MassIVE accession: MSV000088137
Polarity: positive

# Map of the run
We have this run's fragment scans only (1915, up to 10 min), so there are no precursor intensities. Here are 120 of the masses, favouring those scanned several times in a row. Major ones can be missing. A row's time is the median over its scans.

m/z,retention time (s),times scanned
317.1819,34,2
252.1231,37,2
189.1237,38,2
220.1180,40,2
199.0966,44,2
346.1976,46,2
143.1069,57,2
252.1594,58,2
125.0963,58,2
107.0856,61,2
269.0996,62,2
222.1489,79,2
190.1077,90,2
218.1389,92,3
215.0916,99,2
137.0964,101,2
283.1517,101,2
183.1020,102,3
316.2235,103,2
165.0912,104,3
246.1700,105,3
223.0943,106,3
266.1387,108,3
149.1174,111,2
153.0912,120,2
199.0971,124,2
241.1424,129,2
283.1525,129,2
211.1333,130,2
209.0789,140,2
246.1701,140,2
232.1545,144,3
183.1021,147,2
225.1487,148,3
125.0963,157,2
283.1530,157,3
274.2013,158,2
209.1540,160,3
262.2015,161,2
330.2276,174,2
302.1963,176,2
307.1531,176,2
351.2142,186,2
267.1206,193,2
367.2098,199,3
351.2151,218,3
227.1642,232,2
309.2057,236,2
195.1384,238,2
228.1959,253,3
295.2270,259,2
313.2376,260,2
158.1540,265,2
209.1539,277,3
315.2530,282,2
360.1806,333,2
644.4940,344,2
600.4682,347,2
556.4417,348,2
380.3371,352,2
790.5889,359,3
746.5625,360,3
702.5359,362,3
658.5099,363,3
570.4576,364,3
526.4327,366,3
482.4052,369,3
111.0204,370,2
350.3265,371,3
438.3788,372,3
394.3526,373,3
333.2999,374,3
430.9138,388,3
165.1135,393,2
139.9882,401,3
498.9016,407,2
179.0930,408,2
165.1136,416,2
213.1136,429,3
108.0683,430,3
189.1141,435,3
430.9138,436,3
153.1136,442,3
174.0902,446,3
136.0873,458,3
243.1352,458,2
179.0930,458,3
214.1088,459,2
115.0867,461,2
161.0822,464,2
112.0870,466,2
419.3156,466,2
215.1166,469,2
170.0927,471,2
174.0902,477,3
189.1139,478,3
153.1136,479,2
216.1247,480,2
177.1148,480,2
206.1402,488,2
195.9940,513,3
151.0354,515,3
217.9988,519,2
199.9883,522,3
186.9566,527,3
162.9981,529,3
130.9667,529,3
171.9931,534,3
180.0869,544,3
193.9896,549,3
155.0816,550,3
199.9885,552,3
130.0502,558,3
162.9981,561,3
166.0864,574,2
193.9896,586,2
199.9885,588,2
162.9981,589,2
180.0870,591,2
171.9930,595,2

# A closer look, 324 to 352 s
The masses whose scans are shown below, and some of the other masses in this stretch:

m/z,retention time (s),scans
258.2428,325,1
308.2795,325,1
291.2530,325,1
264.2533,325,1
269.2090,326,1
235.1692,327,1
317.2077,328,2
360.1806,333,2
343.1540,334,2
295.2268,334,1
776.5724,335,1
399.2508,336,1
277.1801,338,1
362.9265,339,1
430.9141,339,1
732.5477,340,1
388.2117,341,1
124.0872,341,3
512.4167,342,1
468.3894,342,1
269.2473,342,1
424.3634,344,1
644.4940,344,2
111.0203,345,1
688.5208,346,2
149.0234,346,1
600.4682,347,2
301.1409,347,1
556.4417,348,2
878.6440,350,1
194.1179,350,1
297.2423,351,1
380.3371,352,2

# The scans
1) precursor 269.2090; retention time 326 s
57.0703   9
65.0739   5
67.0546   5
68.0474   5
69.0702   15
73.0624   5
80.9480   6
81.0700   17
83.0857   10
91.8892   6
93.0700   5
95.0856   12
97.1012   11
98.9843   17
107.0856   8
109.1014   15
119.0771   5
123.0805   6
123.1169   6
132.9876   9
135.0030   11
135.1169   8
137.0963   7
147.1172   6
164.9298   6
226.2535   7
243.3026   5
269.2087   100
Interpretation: Likely formula C14H30O3 ([M+Na]+, ion C14H30NaO3+). This ion alone may not settle the call.
Peak assignments:
- 269.2087: C14H30NaO3+ precursor
- 135.1169: C10H15+
- 123.1169: C9H15+
- 109.1014: C8H13+
- 107.0856: C8H11+
- 97.1012: C7H13+
- 95.0856: C7H11+
- 93.0700: C7H9+
- 83.0857: C6H11+
- 81.0700: C6H9+
- 69.0702: C5H9+
- 67.0546: C5H7+
- 57.0703: C4H9+

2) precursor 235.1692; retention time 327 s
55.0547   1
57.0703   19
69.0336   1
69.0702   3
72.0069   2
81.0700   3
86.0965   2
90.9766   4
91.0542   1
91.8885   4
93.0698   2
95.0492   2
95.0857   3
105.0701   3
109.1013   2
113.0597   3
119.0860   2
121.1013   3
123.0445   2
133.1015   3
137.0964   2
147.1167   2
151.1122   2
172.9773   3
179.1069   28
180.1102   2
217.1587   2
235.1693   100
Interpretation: Ion formula C15H23O2+; adduct and structure open.
Peak assignments:
- 235.1693: C15H23O2+ precursor
- 217.1587: C15H21O+ (loss of H2O)
- 179.1069: C11H15O2+ (loss of C4H8)
- 151.1122: C10H15O+ (loss of C5H8O)
- 147.1167: C11H15+ (loss of C4H8O2)
- 137.0964: C9H13O+ (loss of C6H10O)
- 133.1015: C10H13+
- 123.0445: C7H7O2+
- 121.1013: C9H13+
- 119.0860: C9H11+
- 113.0597: C6H9O2+
- 109.1013: C8H13+
- 105.0701: C8H9+
- 95.0857: C7H11+
- 95.0492: C6H7O+
- 93.0698: C7H9+
- 91.0542: C7H7+
- 81.0700: C6H9+
- 69.0702: C5H9+
- 69.0336: C4H5O+
- 57.0703: C4H9+
- 55.0547: C4H7+

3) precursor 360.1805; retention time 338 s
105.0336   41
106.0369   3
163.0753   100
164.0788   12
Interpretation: [M+NH4]+ of C20H22O5; best candidate, uncertain: Di(propylene glycol) dibenzoate, CC(COCC(C)OC(=O)c1ccccc1)OC(=O)c1ccccc1.
Structure candidates for C20H22O5 [M+NH4]+, most likely first:
- Di(propylene glycol) dibenzoate, CC(COCC(C)OC(=O)c1ccccc1)OC(=O)c1ccccc1: 0.63
- 2-(2-benzoyloxypropoxy)propyl benzoate, CC(COC(=O)c1ccccc1)OCC(C)OC(=O)c1ccccc1: 0.14
- 2-(1-benzoyloxypropan-2-yloxy)propyl benzoate, CC(COC(=O)c1ccccc1)OC(C)COC(=O)c1ccccc1: 0.06
- 3-(3-benzoyloxypropoxy)propyl benzoate, O=C(OCCCOCCCOC(=O)c1ccccc1)c1ccccc1: 0.04
- not listed: 0.13
Peak assignments:
- 163.0753: C10H11O2+
- 105.0336: C7H5O+

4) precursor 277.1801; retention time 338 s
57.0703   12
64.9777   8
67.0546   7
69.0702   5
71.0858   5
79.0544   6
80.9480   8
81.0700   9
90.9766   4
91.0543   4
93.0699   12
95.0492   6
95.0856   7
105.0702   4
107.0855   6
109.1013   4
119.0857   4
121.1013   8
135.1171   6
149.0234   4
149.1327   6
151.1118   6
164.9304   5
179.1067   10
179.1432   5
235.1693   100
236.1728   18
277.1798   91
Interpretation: Best ion formula, uncertain: C17H25O3+.
Structure candidates for C17H24O3 [M+H]+, most likely first:
- (2,6-ditert-butyl-4-formylphenyl) acetate, CC(=O)Oc1c(C(C)(C)C)cc(C=O)cc1C(C)(C)C: 0.43
- (2,4-ditert-butyl-6-formylphenyl) acetate, CC(=O)Oc1c(C=O)cc(C(C)(C)C)cc1C(C)(C)C: 0.05
- not listed: 0.52
Peak assignments:
- 277.1798: C17H25O3+ precursor
- 235.1693: C15H23O2+ (loss of C2H2O)
- 179.1432: C12H19O+ (loss of C5H6O2)
- 179.1067: C11H15O2+ (loss of C6H10O)
- 151.1118: C10H15O+
- 149.1327: C11H17+
- 149.0234: C8H5O3+
- 135.1171: C10H15+
- 121.1013: C9H13+
- 119.0857: C9H11+
- 109.1013: C8H13+
- 107.0855: C8H11+
- 95.0856: C7H11+
- 95.0492: C6H7O+
- 93.0699: C7H9+
- 91.0543: C7H7+
- 81.0700: C6H9+
- 79.0544: C6H7+
- 71.0858: C5H11+
- 69.0702: C5H9+
- 67.0546: C5H7+
- 57.0703: C4H9+

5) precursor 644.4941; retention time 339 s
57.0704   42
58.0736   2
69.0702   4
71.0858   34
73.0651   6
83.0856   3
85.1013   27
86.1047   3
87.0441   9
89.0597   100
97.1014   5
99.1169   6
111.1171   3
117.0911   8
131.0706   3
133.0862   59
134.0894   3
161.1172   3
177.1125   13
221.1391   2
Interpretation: Tentatively CCCCCCCCCCCCOCCOCCOCCOCCOCCOCCOCCOCCOCCOCCO or a related isomer (C32H66O11, [M+NH4]+).
Peak assignments:
- 177.1125: C8H17O4+
- 133.0862: C6H13O3+
- 117.0911: C6H13O2+
- 99.1169: C7H15+
- 97.1014: C7H13+
- 89.0597: C4H9O2+
- 87.0441: C4H7O2+
- 85.1013: C6H13+
- 73.0651: C4H9O+
- 71.0858: C5H11+
- 69.0702: C5H9+
- 57.0704: C4H9+

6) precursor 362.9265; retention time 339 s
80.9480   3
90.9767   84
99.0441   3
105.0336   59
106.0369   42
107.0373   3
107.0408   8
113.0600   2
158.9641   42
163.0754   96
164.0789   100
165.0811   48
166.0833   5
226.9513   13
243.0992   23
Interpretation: Likely salt cluster ion. This scan alone may not settle the call.

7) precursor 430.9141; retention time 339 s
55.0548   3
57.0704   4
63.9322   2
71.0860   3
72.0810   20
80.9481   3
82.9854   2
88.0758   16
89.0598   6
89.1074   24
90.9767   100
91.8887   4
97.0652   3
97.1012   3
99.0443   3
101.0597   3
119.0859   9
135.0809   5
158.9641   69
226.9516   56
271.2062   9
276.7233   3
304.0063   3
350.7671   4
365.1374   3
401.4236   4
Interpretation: Likely salt cluster ion.

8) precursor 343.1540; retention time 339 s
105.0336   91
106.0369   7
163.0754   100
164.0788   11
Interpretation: Appears at about the same time as scan 3, and the two masses fit one molecule, C20H22O5, as [M+NH4]+ there and [M+H]+ here. [M+H]+ of C20H22O5; best candidate, uncertain: Di(propylene glycol) dibenzoate, CC(COCC(C)OC(=O)c1ccccc1)OC(=O)c1ccccc1.
Structure candidates for C20H22O5 [M+H]+, most likely first:
- Di(propylene glycol) dibenzoate, CC(COCC(C)OC(=O)c1ccccc1)OC(=O)c1ccccc1: 0.61
- 2-(2-benzoyloxypropoxy)propyl benzoate, CC(COC(=O)c1ccccc1)OCC(C)OC(=O)c1ccccc1: 0.11
- 3-(3-benzoyloxypropoxy)propyl benzoate, O=C(OCCCOCCCOC(=O)c1ccccc1)c1ccccc1: 0.10
- 2-(1-benzoyloxypropan-2-yloxy)propyl benzoate, CC(COC(=O)c1ccccc1)OC(C)COC(=O)c1ccccc1: 0.09
- not listed: 0.09
Peak assignments:
- 163.0754: C10H11O2+
- 105.0336: C7H5O+

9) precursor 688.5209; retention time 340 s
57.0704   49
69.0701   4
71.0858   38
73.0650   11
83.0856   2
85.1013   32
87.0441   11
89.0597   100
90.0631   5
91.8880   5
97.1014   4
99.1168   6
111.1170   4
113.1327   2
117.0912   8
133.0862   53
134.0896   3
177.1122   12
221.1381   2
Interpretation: Tentatively CCCCCCCCCCCCOCCOCCOCCOCCOCCOCCOCCOCCOCCOCCOCCO or a related isomer (C34H70O12, [M+NH4]+).
Peak assignments:
- 177.1122: C8H17O4+
- 133.0862: C6H13O3+
- 117.0912: C6H13O2+
- 99.1168: C7H15+
- 97.1014: C7H13+
- 89.0597: C4H9O2+
- 87.0441: C4H7O2+
- 85.1013: C6H13+
- 73.0650: C4H9O+
- 71.0858: C5H11+
- 69.0701: C5H9+
- 57.0704: C4H9+

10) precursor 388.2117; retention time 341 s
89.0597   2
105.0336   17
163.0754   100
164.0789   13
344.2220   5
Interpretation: Best ion formula, uncertain: C22H30NO5+.
Peak assignments:
- 344.2220: C21H30NO3+ (loss of CO2)
- 163.0754: C10H11O2+
- 105.0336: C7H5O+

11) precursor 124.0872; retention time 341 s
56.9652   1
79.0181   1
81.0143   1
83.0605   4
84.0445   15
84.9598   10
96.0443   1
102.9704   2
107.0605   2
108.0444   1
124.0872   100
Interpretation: Best ion formula, uncertain: C6H10N3+. This spectrum alone may not be enough to confirm it.

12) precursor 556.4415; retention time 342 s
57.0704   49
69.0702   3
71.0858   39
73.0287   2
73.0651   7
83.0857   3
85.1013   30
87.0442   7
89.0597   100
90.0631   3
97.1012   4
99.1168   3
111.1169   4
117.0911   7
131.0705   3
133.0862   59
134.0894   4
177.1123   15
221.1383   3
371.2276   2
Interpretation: Likely Octaethylene glycol monododecyl ether, CCCCCCCCCCCCOCCOCCOCCOCCOCCOCCOCCOCCO or a close isomer (C28H58O9, [M+NH4]+).
Peak assignments:
- 177.1123: C8H17O4+
- 133.0862: C6H13O3+
- 117.0911: C6H13O2+
- 111.1169: C8H15+
- 97.1012: C7H13+
- 89.0597: C4H9O2+
- 87.0442: C4H7O2+
- 85.1013: C6H13+
- 73.0651: C4H9O+
- 71.0858: C5H11+
- 57.0704: C4H9+

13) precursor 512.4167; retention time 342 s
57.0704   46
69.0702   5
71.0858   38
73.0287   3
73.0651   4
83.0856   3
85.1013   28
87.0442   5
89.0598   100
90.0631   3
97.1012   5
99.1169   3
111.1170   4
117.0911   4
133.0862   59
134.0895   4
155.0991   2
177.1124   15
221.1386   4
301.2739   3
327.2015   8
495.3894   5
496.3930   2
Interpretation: Tentatively Dodecylheptaglycol, CCCCCCCCCCCCOCCOCCOCCOCCOCCOCCOCCO or a related isomer (C26H54O8, [M+NH4]+).
Peak assignments:
- 495.3894: C26H55O8+ (loss of NH3)
- 327.2015: C14H31O8+
- 177.1124: C8H17O4+
- 133.0862: C6H13O3+
- 111.1170: C8H15+
- 97.1012: C7H13+
- 89.0598: C4H9O2+
- 87.0442: C4H7O2+
- 85.1013: C6H13+
- 73.0651: C4H9O+
- 71.0858: C5H11+
- 69.0702: C5H9+
- 57.0704: C4H9+

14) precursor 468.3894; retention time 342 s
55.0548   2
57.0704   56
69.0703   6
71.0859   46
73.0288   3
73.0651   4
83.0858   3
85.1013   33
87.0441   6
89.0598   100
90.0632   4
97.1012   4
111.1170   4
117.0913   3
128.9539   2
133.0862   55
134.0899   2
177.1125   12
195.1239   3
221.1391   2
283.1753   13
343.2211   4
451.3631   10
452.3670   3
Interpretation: Tentatively Hexaethylene glycol monododecyl ether, CCCCCCCCCCCCOCCOCCOCCOCCOCCOCCO or a related isomer (C24H50O7, [M+NH4]+).
Peak assignments:
- 451.3631: C24H51O7+ (loss of NH3)
- 283.1753: C12H27O7+
- 111.1170: C8H15+
- 97.1012: C7H13+
- 87.0441: C4H7O2+
- 85.1013: C6H13+
- 71.0859: C5H11+
- 69.0703: C5H9+
- 57.0704: C4H9+

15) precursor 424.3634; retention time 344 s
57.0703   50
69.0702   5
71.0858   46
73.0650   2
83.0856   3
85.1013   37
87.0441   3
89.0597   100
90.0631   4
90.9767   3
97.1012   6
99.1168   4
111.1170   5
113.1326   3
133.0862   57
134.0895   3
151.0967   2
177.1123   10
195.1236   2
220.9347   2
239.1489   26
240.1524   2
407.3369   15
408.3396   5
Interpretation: Tentatively Laureth-5, CCCCCCCCCCCCOCCOCCOCCOCCOCCO or a related isomer (C22H46O6, [M+NH4]+).
Peak assignments:
- 407.3369: C22H47O6+ (loss of NH3)
- 239.1489: C10H23O6+
- 111.1170: C8H15+
- 97.1012: C7H13+
- 85.1013: C6H13+
- 71.0858: C5H11+
- 69.0702: C5H9+
- 57.0703: C4H9+

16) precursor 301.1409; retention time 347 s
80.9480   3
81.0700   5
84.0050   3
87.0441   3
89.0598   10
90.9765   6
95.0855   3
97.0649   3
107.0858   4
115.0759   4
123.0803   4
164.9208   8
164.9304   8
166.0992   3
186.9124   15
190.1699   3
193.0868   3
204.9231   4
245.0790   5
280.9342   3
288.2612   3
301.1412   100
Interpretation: Best ion formula, uncertain: C16H22NaO4+. This scan alone may not settle the call.

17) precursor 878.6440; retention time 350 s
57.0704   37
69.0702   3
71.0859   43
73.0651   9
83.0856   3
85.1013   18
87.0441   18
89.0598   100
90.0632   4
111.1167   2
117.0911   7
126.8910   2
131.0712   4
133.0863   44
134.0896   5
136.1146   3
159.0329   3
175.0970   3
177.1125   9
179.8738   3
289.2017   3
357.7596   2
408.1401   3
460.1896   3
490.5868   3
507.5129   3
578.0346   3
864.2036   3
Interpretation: Tentatively CCCCCCCCCCCCCOCCOCCOCCOCCOCCOCCOCCOCCOCCOCCOCCOCCOCCOCCOCCO or a related isomer (C43H88O16, [M+NH4]+).
Structure candidates for C43H88O16 [M+NH4]+, most likely first:
- CCCCCCCCCCCCCOCCOCCOCCOCCOCCOCCOCCOCCOCCOCCOCCOCCOCCOCCOCCO: 0.28
- CC(C)CCCCCCCCCCOCCOCCOCCOCCOCCOCCOCCOCCOCCOCCOCCOCCOCCOCCOCCO: 0.07
- not listed: 0.65
Peak assignments:
- 177.1125: C8H17O4+
- 133.0863: C6H13O3+
- 117.0911: C6H13O2+
- 89.0598: C4H9O2+
- 87.0441: C4H7O2+
- 85.1013: C6H13+
- 73.0651: C4H9O+
- 71.0859: C5H11+
- 57.0704: C4H9+

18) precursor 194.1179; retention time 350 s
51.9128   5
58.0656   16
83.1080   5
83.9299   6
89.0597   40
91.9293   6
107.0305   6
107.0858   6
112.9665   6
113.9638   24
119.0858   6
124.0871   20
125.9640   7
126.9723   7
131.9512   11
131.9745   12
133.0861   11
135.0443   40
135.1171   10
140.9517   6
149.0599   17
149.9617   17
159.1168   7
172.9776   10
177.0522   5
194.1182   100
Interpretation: Best ion formula, uncertain: C11H16NO2+.

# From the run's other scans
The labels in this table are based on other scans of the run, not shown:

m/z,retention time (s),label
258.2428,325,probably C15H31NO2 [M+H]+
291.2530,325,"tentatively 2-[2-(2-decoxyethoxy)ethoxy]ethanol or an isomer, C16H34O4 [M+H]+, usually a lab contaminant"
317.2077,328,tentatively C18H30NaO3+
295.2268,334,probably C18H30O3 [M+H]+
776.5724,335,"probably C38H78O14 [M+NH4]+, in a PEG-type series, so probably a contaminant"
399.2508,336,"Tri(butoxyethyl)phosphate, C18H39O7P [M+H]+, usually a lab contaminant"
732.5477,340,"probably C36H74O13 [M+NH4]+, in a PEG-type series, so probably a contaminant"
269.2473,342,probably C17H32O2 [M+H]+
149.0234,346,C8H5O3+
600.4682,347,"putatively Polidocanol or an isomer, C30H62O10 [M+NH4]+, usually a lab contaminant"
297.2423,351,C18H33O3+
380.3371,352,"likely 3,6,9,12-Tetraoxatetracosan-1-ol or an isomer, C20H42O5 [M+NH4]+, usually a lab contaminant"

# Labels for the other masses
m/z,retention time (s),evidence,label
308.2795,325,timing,"probably [M+NH4]+ of the molecule that gives 291.2530 (tentatively 2-[2-(2-decoxyethoxy)ethoxy]ethanol or an isomer), usually a lab contaminant"
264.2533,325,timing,probably [M+NH4]+ of the molecule that gives 269.2090 (C14H30O3)
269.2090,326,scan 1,probably C14H30O3 [M+Na]+
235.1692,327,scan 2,C15H23O2+
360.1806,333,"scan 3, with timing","probably [M+NH4]+ of the molecule that gives 343.1540 (tentatively Di(propylene glycol) dibenzoate), usually a lab contaminant"
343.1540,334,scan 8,"tentatively Di(propylene glycol) dibenzoate, C20H22O5 [M+H]+, usually a lab contaminant"
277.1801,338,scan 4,tentatively C17H25O3+
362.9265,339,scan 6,probably a salt cluster ion
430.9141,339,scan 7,probably a salt cluster ion
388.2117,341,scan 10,tentatively C22H30NO5+
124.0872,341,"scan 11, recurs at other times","tentatively C6H10N3+ (perhaps background, or a peak's tail)"
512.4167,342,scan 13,"tentatively Dodecylheptaglycol or an isomer, C26H54O8 [M+NH4]+, usually a lab contaminant"
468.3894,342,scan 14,"tentatively Hexaethylene glycol monododecyl ether or an isomer, C24H50O7 [M+NH4]+, usually a lab contaminant"
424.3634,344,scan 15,"tentatively Laureth-5 or an isomer, C22H46O6 [M+NH4]+, usually a lab contaminant"
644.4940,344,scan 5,"tentatively CCCCCCCCCCCCOCCOCCOCCOCCOCCOCCOCCOCCOCCOCCO or an isomer, C32H66O11 [M+NH4]+, usually a lab contaminant"
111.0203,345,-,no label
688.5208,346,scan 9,"tentatively CCCCCCCCCCCCOCCOCCOCCOCCOCCOCCOCCOCCOCCOCCOCCO or an isomer, C34H70O12 [M+NH4]+, usually a lab contaminant"
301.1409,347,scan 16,tentatively C16H22NaO4+
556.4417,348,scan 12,"likely Octaethylene glycol monododecyl ether or an isomer, C28H58O9 [M+NH4]+, usually a lab contaminant"
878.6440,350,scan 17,"tentatively CCCCCCCCCCCCCOCCOCCOCCOCCOCCOCCOCCOCCOCCOCCOCCOCCOCCOCCOCCO or an isomer, C43H88O16 [M+NH4]+, usually a lab contaminant"
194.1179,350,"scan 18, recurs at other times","tentatively C11H16NO2+ (perhaps background, or a peak's tail)"

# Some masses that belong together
- At 325 s, 2 masses probably come from one molecule, tentatively 2-[2-(2-decoxyethoxy)ethoxy]ethanol or an isomer (C16H34O4), usually a lab contaminant: 291.2530 [M+H]+ and 308.2795 [M+NH4]+.
- At 326 s, 2 masses probably come from one molecule, C14H30O3: 269.2090 [M+Na]+ and 264.2533 [M+NH4]+.
- At 334 s, 2 masses probably come from one molecule, tentatively Di(propylene glycol) dibenzoate (C20H22O5), usually a lab contaminant: 343.1540 [M+H]+ and 360.1806 [M+NH4]+.